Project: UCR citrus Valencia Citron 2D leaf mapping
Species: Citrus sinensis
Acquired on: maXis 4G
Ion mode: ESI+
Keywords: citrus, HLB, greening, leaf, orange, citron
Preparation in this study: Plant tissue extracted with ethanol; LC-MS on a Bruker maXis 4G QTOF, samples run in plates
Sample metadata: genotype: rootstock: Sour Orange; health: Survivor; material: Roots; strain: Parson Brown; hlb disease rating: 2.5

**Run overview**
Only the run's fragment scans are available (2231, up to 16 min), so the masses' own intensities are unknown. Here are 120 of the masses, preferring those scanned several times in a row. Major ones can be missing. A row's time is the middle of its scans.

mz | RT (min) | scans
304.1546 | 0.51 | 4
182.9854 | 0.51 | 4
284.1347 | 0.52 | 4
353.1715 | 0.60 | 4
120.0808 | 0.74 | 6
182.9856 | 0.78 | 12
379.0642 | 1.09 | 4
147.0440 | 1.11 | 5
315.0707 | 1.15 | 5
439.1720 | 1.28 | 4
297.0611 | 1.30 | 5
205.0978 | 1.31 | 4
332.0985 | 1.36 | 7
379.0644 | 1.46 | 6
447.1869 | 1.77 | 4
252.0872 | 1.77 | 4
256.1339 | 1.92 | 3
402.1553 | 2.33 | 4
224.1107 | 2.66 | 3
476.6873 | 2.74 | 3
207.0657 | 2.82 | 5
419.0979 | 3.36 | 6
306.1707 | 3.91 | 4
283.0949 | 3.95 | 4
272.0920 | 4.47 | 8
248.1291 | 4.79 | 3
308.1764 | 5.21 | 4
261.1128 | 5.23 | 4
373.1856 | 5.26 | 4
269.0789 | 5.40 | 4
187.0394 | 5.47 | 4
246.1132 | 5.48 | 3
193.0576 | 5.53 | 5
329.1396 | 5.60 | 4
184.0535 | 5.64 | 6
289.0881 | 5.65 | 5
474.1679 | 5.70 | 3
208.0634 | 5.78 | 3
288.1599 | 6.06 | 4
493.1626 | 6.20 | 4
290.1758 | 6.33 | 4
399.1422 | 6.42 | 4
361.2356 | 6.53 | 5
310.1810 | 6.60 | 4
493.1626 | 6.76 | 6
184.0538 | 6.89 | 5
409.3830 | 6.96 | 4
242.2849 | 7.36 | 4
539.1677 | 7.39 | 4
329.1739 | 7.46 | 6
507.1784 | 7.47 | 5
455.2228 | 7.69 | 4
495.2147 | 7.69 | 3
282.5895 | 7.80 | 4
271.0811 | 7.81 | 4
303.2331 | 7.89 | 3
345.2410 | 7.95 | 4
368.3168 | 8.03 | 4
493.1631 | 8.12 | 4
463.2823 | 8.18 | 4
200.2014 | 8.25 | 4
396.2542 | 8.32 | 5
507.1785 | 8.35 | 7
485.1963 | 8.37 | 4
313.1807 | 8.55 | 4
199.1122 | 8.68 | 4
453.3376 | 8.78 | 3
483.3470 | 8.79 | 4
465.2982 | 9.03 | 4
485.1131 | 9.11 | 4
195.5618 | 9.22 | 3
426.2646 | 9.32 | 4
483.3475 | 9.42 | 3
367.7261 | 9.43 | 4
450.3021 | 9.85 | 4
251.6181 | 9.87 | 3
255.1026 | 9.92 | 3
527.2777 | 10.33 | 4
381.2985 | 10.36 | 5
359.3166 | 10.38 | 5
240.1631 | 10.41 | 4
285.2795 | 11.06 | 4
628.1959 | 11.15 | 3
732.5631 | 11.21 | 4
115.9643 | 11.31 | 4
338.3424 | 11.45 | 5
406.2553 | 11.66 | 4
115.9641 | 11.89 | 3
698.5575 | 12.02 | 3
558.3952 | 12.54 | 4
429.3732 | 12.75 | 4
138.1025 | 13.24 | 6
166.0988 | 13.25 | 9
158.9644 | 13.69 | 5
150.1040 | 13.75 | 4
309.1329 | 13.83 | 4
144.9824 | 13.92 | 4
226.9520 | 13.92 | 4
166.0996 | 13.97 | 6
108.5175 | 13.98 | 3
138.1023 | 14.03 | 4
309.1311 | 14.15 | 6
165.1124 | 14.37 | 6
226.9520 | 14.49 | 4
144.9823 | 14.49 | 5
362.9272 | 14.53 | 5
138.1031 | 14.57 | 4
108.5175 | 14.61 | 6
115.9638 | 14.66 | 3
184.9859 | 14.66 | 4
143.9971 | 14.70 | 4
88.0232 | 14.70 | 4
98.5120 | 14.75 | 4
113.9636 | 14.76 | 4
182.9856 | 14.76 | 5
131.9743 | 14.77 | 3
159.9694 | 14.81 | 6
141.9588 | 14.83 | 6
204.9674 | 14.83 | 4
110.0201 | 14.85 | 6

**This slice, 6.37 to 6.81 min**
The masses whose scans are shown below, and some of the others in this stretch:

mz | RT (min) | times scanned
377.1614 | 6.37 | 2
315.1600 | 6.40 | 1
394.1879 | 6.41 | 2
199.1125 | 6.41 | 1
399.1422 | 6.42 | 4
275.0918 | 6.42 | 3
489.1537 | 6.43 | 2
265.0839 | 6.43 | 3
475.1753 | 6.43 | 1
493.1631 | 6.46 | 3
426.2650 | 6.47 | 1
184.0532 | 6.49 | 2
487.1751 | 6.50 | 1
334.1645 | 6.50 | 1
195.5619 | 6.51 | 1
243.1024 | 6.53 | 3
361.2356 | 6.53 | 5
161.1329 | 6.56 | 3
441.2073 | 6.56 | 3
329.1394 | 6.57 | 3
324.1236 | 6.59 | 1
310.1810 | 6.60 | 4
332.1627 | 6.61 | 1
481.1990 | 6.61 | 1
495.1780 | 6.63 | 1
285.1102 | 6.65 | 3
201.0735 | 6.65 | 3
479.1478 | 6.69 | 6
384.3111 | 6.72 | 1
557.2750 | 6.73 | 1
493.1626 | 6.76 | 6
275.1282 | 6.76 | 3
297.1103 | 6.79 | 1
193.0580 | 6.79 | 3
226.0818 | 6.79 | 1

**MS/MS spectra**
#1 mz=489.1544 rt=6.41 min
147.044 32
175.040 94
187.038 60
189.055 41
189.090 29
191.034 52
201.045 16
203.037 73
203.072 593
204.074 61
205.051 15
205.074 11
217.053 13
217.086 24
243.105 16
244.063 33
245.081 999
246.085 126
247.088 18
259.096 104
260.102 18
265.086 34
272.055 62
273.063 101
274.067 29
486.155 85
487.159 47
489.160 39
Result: The ion is C28H25O8+. (p = 0.97). Likely class: Coumarins and derivatives.
Peaks: 175.040 C10H7O3+; 187.038 C11H7O3+; 189.055 C11H9O3+; 191.034 C10H7O4+; 203.072 C12H11O3+; 245.081 C14H13O4+; 259.096 C15H15O4+; 273.063 C11H13O8+; 489.160 C28H25O8+ (precursor)

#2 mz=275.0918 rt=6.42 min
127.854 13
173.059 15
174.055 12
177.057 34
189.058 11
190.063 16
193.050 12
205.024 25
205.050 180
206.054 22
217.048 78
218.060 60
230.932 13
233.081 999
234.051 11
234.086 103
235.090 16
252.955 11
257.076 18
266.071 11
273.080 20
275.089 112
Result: The ion is C15H15O5+. (p = 1.00).
Peaks: 205.050 C11H9O4+ (C4H6O lost); 233.081 C13H13O4+ (C2H2O lost); 275.089 C15H15O5+ (precursor)

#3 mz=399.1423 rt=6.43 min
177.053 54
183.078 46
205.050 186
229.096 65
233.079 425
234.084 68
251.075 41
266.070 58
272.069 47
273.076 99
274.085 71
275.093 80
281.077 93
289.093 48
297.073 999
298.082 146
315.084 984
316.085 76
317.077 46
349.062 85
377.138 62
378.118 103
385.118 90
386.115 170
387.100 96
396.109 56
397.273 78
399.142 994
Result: C20H24NaO7+; most likely C20H24O7 as [M+Na]+. No structure assigned. (p = 0.93). Likely class: Coumarins and derivatives.
Peaks: 177.053 C8H10NaO3+; 183.078 C11H12NaO+; 205.050 C11H9O4+ (C9H15NaO3 lost); 233.079 C11H14NaO4+ (C9H10O3 lost); 275.093 C15H15O5+ (C5H9NaO2 lost); 281.077 C15H14NaO4+ (C5H10O3 lost); 297.073 C15H14NaO5+ (C5H10O2 lost); 399.142 C20H24NaO7+ (precursor)

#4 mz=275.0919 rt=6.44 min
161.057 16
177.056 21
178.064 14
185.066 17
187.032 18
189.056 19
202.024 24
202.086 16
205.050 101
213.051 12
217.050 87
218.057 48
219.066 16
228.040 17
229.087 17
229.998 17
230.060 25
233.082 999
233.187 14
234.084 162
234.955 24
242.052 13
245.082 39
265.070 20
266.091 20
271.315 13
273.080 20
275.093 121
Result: The ion is C15H15O5+. (p = 1.00).
Peaks: 205.050 C11H9O4+ (C4H6O lost); 217.050 C12H9O4+ (C3H6O lost); 233.082 C13H13O4+ (C2H2O lost); 275.093 C15H15O5+ (precursor)

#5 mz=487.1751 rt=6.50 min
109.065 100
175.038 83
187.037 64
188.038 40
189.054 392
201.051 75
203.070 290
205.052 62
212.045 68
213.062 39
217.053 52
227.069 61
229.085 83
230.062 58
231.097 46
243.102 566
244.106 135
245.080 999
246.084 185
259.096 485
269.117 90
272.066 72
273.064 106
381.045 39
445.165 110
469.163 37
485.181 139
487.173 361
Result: C29H27O7+; most likely C29H26O7 as [M+H]+. No structure assigned. (p = 0.86).
Peaks: 109.065 C7H9O+; 175.038 C10H7O3+; 189.054 C11H9O3+; 203.070 C12H11O3+; 227.069 C14H11O3+; 229.085 C14H13O3+; 243.102 C15H15O3+; 245.080 C14H13O4+; 259.096 C15H15O4+; 269.117 C17H17O3+; 445.165 C27H25O6+ (C2H2O lost); 487.173 C29H27O7+ (precursor)

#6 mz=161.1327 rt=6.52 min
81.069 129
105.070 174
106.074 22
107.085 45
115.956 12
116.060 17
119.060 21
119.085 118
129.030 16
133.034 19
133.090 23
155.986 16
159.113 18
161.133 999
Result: The ion is C12H17+. (p = 1.00).
Peaks: 81.069 C6H9+ (C6H8 lost); 105.070 C8H9+ (C4H8 lost); 107.085 C8H11+ (C4H6 lost); 119.085 C9H11+ (C3H6 lost); 161.133 C12H17+ (precursor)

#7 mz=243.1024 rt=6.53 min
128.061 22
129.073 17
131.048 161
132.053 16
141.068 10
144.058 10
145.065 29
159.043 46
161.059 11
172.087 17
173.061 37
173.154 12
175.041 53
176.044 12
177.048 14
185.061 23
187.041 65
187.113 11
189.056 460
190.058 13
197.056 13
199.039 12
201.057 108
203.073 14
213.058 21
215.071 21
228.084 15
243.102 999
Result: The ion is C15H15O3+. (p = 1.00). Likely class: Coumarins and derivatives. Possibly formed in the source.
Peaks: 131.048 C9H7O+ (C6H8O2 lost); 145.065 C10H9O+ (C5H6O2 lost); 159.043 C10H7O2+ (C5H8O lost); 173.061 C11H9O2+ (C4H6O lost); 175.041 C10H7O3+ (C5H8 lost); 185.061 C12H9O2+ (C3H6O lost); 187.041 C11H7O3+ (C4H8 lost); 189.056 C11H9O3+ (C4H6 lost); 201.057 C12H9O3+ (C3H6 lost); 215.071 C13H11O3+ (C2H4 lost); 243.102 C15H15O3+ (precursor)

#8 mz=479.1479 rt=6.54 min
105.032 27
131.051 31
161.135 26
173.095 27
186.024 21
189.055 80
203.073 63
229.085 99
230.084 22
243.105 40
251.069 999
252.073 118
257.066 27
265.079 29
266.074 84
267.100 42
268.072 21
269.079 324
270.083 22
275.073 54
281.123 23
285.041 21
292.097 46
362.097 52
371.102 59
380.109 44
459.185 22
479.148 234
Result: The ion is C28H24NaO6+. (p = 0.96).
Peaks: 189.055 C11H9O3+; 203.073 C12H11O3+; 229.085 C12H14NaO3+; 251.069 C14H12NaO3+; 269.079 C14H14NaO4+; 275.073 C18H11O3+; 371.102 C25H16NaO2+ (C3H8O4 lost); 479.148 C28H24NaO6+ (precursor)

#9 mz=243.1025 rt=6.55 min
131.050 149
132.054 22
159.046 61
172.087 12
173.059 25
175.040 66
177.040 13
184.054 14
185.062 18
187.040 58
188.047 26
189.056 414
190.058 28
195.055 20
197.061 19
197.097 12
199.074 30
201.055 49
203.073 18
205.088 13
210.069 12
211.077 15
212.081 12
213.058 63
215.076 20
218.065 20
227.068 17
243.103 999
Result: The ion is C15H15O3+. (p = 1.00). Likely class: Coumarins and derivatives. Possibly formed in the source.
Peaks: 131.050 C9H7O+ (C6H8O2 lost); 159.046 C10H7O2+ (C5H8O lost); 173.059 C11H9O2+ (C4H6O lost); 175.040 C10H7O3+ (C5H8 lost); 187.040 C11H7O3+ (C4H8 lost); 189.056 C11H9O3+ (C4H6 lost); 197.061 C13H9O2+ (C2H6O lost); 199.074 C13H11O2+ (C2H4O lost); 201.055 C12H9O3+ (C3H6 lost); 243.103 C15H15O3+ (precursor)

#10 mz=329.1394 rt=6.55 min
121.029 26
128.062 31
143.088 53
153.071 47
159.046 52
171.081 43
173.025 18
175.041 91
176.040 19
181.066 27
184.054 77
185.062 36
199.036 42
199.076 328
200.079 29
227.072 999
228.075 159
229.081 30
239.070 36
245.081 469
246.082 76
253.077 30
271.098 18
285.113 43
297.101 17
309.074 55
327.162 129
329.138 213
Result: The ion is C19H21O5+. (p = 1.00). Likely class: Coumarins and derivatives.
Peaks: 153.071 C12H9+ (C7H12O5 lost); 159.046 C10H7O2+ (C9H14O3 lost); 171.081 C12H11O+ (C7H10O4 lost); 199.076 C13H11O2+ (C6H10O3 lost); 227.072 C14H11O3+ (C5H10O2 lost); 245.081 C14H13O4+ (C5H8O lost); 285.113 C17H17O4+ (C2H4O lost); 329.138 C19H21O5+ (precursor)
Chance of each structure for C19H22O6 [M+H-H2O]+: CC(C)CC(=O)OC1C(O)c2c(ccc3ccc(=O)oc23)OC1(C)C (8%); CC(C)CC(=O)OC1c2c(ccc3ccc(=O)oc23)OC(C)(C)C1O (5%); not listed (87%)

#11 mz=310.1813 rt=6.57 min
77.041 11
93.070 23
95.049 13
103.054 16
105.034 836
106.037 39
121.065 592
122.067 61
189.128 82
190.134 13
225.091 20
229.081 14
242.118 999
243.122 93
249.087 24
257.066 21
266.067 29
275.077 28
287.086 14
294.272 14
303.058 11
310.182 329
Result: The ion is C20H24NO2+. (p = 1.00). Likely class: Benzene and substituted derivatives.
Peaks: 105.034 C7H5O+; 121.065 C8H9O+ (C12H15NO lost); 189.128 C13H17O+ (C7H7NO lost); 242.118 C15H16NO2+ (C5H8 lost); 310.182 C20H24NO2+ (precursor)

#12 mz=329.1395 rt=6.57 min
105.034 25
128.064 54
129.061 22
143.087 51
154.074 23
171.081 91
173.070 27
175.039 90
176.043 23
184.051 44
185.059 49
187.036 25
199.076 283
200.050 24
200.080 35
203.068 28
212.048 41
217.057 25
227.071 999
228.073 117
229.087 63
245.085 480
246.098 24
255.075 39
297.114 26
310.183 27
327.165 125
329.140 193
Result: The ion is C19H21O5+. (p = 1.00). Likely class: Coumarins and derivatives.
Peaks: 143.087 C11H11+ (C8H10O5 lost); 171.081 C12H11O+ (C7H10O4 lost); 175.039 C10H7O3+ (C9H14O2 lost); 185.059 C12H9O2+ (C7H12O3 lost); 199.076 C13H11O2+ (C6H10O3 lost); 227.071 C14H11O3+ (C5H10O2 lost); 229.087 C14H13O3+ (C5H8O2 lost); 329.140 C19H21O5+ (precursor)
Chance of each structure for C19H22O6 [M+H-H2O]+: CC(C)CC(=O)OC1C(O)c2c(ccc3ccc(=O)oc23)OC1(C)C (8%); CC(C)CC(=O)OC1c2c(ccc3ccc(=O)oc23)OC(C)(C)C1O (5%); not listed (87%)

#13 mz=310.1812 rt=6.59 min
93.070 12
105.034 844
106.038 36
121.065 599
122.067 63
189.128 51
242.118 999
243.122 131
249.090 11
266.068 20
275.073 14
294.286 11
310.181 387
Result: The ion is C20H24NO2+. (p = 1.00). Likely class: Benzene and substituted derivatives.
Peaks: 105.034 C7H5O+; 121.065 C8H9O+ (C12H15NO lost); 189.128 C13H17O+ (C7H7NO lost); 242.118 C15H16NO2+ (C5H8 lost); 310.181 C20H24NO2+ (precursor)

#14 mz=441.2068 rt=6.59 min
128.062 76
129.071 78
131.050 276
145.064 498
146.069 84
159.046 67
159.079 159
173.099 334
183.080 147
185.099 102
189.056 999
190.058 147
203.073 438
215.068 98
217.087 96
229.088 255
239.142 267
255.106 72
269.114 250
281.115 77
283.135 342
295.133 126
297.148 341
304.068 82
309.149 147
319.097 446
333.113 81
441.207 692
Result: Likely calcium adduct ion: CaC17H39NO7S+. (p = 0.61)

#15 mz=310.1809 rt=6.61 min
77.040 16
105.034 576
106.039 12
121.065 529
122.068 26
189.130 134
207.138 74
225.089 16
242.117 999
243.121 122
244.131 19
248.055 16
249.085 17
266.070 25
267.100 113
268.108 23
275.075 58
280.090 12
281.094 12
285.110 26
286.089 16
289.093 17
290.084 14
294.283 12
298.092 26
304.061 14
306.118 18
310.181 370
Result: The ion is C20H24NO2+. (p = 1.00). Likely class: Benzene and substituted derivatives.
Peaks: 105.034 C7H5O+; 121.065 C8H9O+ (C12H15NO lost); 207.138 C13H19O2+ (C7H5N lost); 242.117 C15H16NO2+ (C5H8 lost); 310.181 C20H24NO2+ (precursor)

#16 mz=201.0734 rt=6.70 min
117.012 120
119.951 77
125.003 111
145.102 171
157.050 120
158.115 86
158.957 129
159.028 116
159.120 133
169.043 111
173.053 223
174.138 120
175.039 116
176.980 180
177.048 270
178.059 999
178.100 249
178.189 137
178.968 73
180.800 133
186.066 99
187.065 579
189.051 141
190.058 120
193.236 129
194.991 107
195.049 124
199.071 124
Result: Precursor loses C3H6 to 159.028.

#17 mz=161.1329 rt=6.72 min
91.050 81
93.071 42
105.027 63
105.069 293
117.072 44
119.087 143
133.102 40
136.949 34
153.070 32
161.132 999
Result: The ion is C12H17+. (p = 1.00).
Peaks: 93.071 C7H9+ (C5H8 lost); 105.069 C8H9+ (C4H8 lost); 117.072 C9H9+ (C3H8 lost); 119.087 C9H11+ (C3H6 lost); 133.102 C10H13+ (C2H4 lost); 161.132 C12H17+ (precursor)
Chance of each structure for C12H18O [M+H-H2O]+: 1-ethenyl-2-methyl-5-prop-1-en-2-ylcyclohex-2-en-1-ol, C=CC1(O)CC(C(=C)C)CC=C1C (5%); CC1(C)C2CC=C(C3(O)CC3)C1C2 (5%); not listed (90%)

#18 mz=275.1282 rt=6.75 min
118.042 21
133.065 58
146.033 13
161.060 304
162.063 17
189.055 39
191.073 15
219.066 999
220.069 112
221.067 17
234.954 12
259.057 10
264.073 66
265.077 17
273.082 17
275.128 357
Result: C16H19O4+; most likely C16H18O4 as [M+H]+. No structure assigned. (p = 0.92). Likely class: Coumarins and derivatives.
Peaks: 133.065 C9H9O+ (C7H10O3 lost); 161.060 C10H9O2+ (C6H10O2 lost); 219.066 C12H11O4+ (C4H8 lost); 275.128 C16H19O4+ (precursor)
Chance of each structure for C16H18O4 [M+H]+: Coumurrayin, COc1cc(OC)c2ccc(=O)oc2c1CC=C(C)C (12%); not listed (88%)

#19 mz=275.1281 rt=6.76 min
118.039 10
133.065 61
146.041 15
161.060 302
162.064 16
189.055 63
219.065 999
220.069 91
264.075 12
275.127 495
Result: C16H19O4+; most likely C16H18O4 as [M+H]+. No structure assigned. (p = 0.92). Likely class: Coumarins and derivatives.
Peaks: 133.065 C9H9O+ (C7H10O3 lost); 161.060 C10H9O2+ (C6H10O2 lost); 189.055 C11H9O3+ (C5H10O lost); 219.065 C12H11O4+ (C4H8 lost); 275.127 C16H19O4+ (precursor)
Chance of each structure for C16H18O4 [M+H]+: Coumurrayin, COc1cc(OC)c2ccc(=O)oc2c1CC=C(C)C (12%); not listed (88%)

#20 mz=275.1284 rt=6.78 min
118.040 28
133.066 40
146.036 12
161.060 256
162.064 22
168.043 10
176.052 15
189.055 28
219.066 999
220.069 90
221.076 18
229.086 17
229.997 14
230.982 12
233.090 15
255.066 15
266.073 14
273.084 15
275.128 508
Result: C16H19O4+; most likely C16H18O4 as [M+H]+. No structure assigned. (p = 0.92). Likely class: Coumarins and derivatives.
Peaks: 161.060 C10H9O2+ (C6H10O2 lost); 219.066 C12H11O4+ (C4H8 lost); 275.128 C16H19O4+ (precursor)
Chance of each structure for C16H18O4 [M+H]+: Coumurrayin, COc1cc(OC)c2ccc(=O)oc2c1CC=C(C)C (12%); not listed (88%)

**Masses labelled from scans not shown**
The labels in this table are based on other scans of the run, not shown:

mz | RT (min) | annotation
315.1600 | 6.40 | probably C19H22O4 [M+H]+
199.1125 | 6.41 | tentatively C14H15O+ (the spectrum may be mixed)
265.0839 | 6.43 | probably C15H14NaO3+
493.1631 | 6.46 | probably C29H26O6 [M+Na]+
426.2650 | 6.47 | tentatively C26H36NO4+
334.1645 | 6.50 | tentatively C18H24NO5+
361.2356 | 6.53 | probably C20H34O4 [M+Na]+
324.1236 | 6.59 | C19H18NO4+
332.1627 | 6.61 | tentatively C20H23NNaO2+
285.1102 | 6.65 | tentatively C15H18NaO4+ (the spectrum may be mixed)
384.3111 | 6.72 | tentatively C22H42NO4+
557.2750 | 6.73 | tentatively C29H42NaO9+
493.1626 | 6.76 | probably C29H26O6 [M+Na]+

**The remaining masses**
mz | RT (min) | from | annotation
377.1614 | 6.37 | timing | probably [M+H]+ of the molecule that gives 399.1422 (C20H24O7)
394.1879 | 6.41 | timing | probably [M+NH4]+ of the molecule that gives 399.1422 (C20H24O7)
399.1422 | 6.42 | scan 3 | probably C20H24O7 [M+Na]+
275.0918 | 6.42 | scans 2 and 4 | C15H15O5+
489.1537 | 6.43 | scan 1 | C28H25O8+
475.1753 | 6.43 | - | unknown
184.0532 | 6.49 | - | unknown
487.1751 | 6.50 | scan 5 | probably C29H26O7 [M+H]+
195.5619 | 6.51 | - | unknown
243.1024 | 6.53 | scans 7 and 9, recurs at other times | C15H15O3+ (perhaps background, or a peak's tail)
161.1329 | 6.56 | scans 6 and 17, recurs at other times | C12H17+ (perhaps background, or a peak's tail)
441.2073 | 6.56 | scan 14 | probably a calcium adduct ion
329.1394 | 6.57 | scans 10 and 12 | C19H21O5+
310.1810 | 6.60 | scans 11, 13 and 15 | C20H24NO2+
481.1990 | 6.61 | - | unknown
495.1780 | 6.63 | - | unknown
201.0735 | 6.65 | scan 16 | unknown
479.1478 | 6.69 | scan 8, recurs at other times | C28H24NaO6+ (perhaps background, or a peak's tail)
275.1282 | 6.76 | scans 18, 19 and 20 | probably C16H18O4 [M+H]+
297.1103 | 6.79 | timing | probably [M+Na]+ of the molecule that gives 275.1282 (C16H18O4)
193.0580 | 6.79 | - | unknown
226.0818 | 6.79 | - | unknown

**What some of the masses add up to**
- At 6.42 min, 3 masses probably come from one molecule, C20H24O7: 399.1422 [M+Na]+, 377.1614 [M+H]+ and 394.1879 [M+NH4]+.
- At 6.76 min, 2 masses probably come from one molecule, C16H18O4: 275.1282 [M+H]+ and 297.1103 [M+Na]+.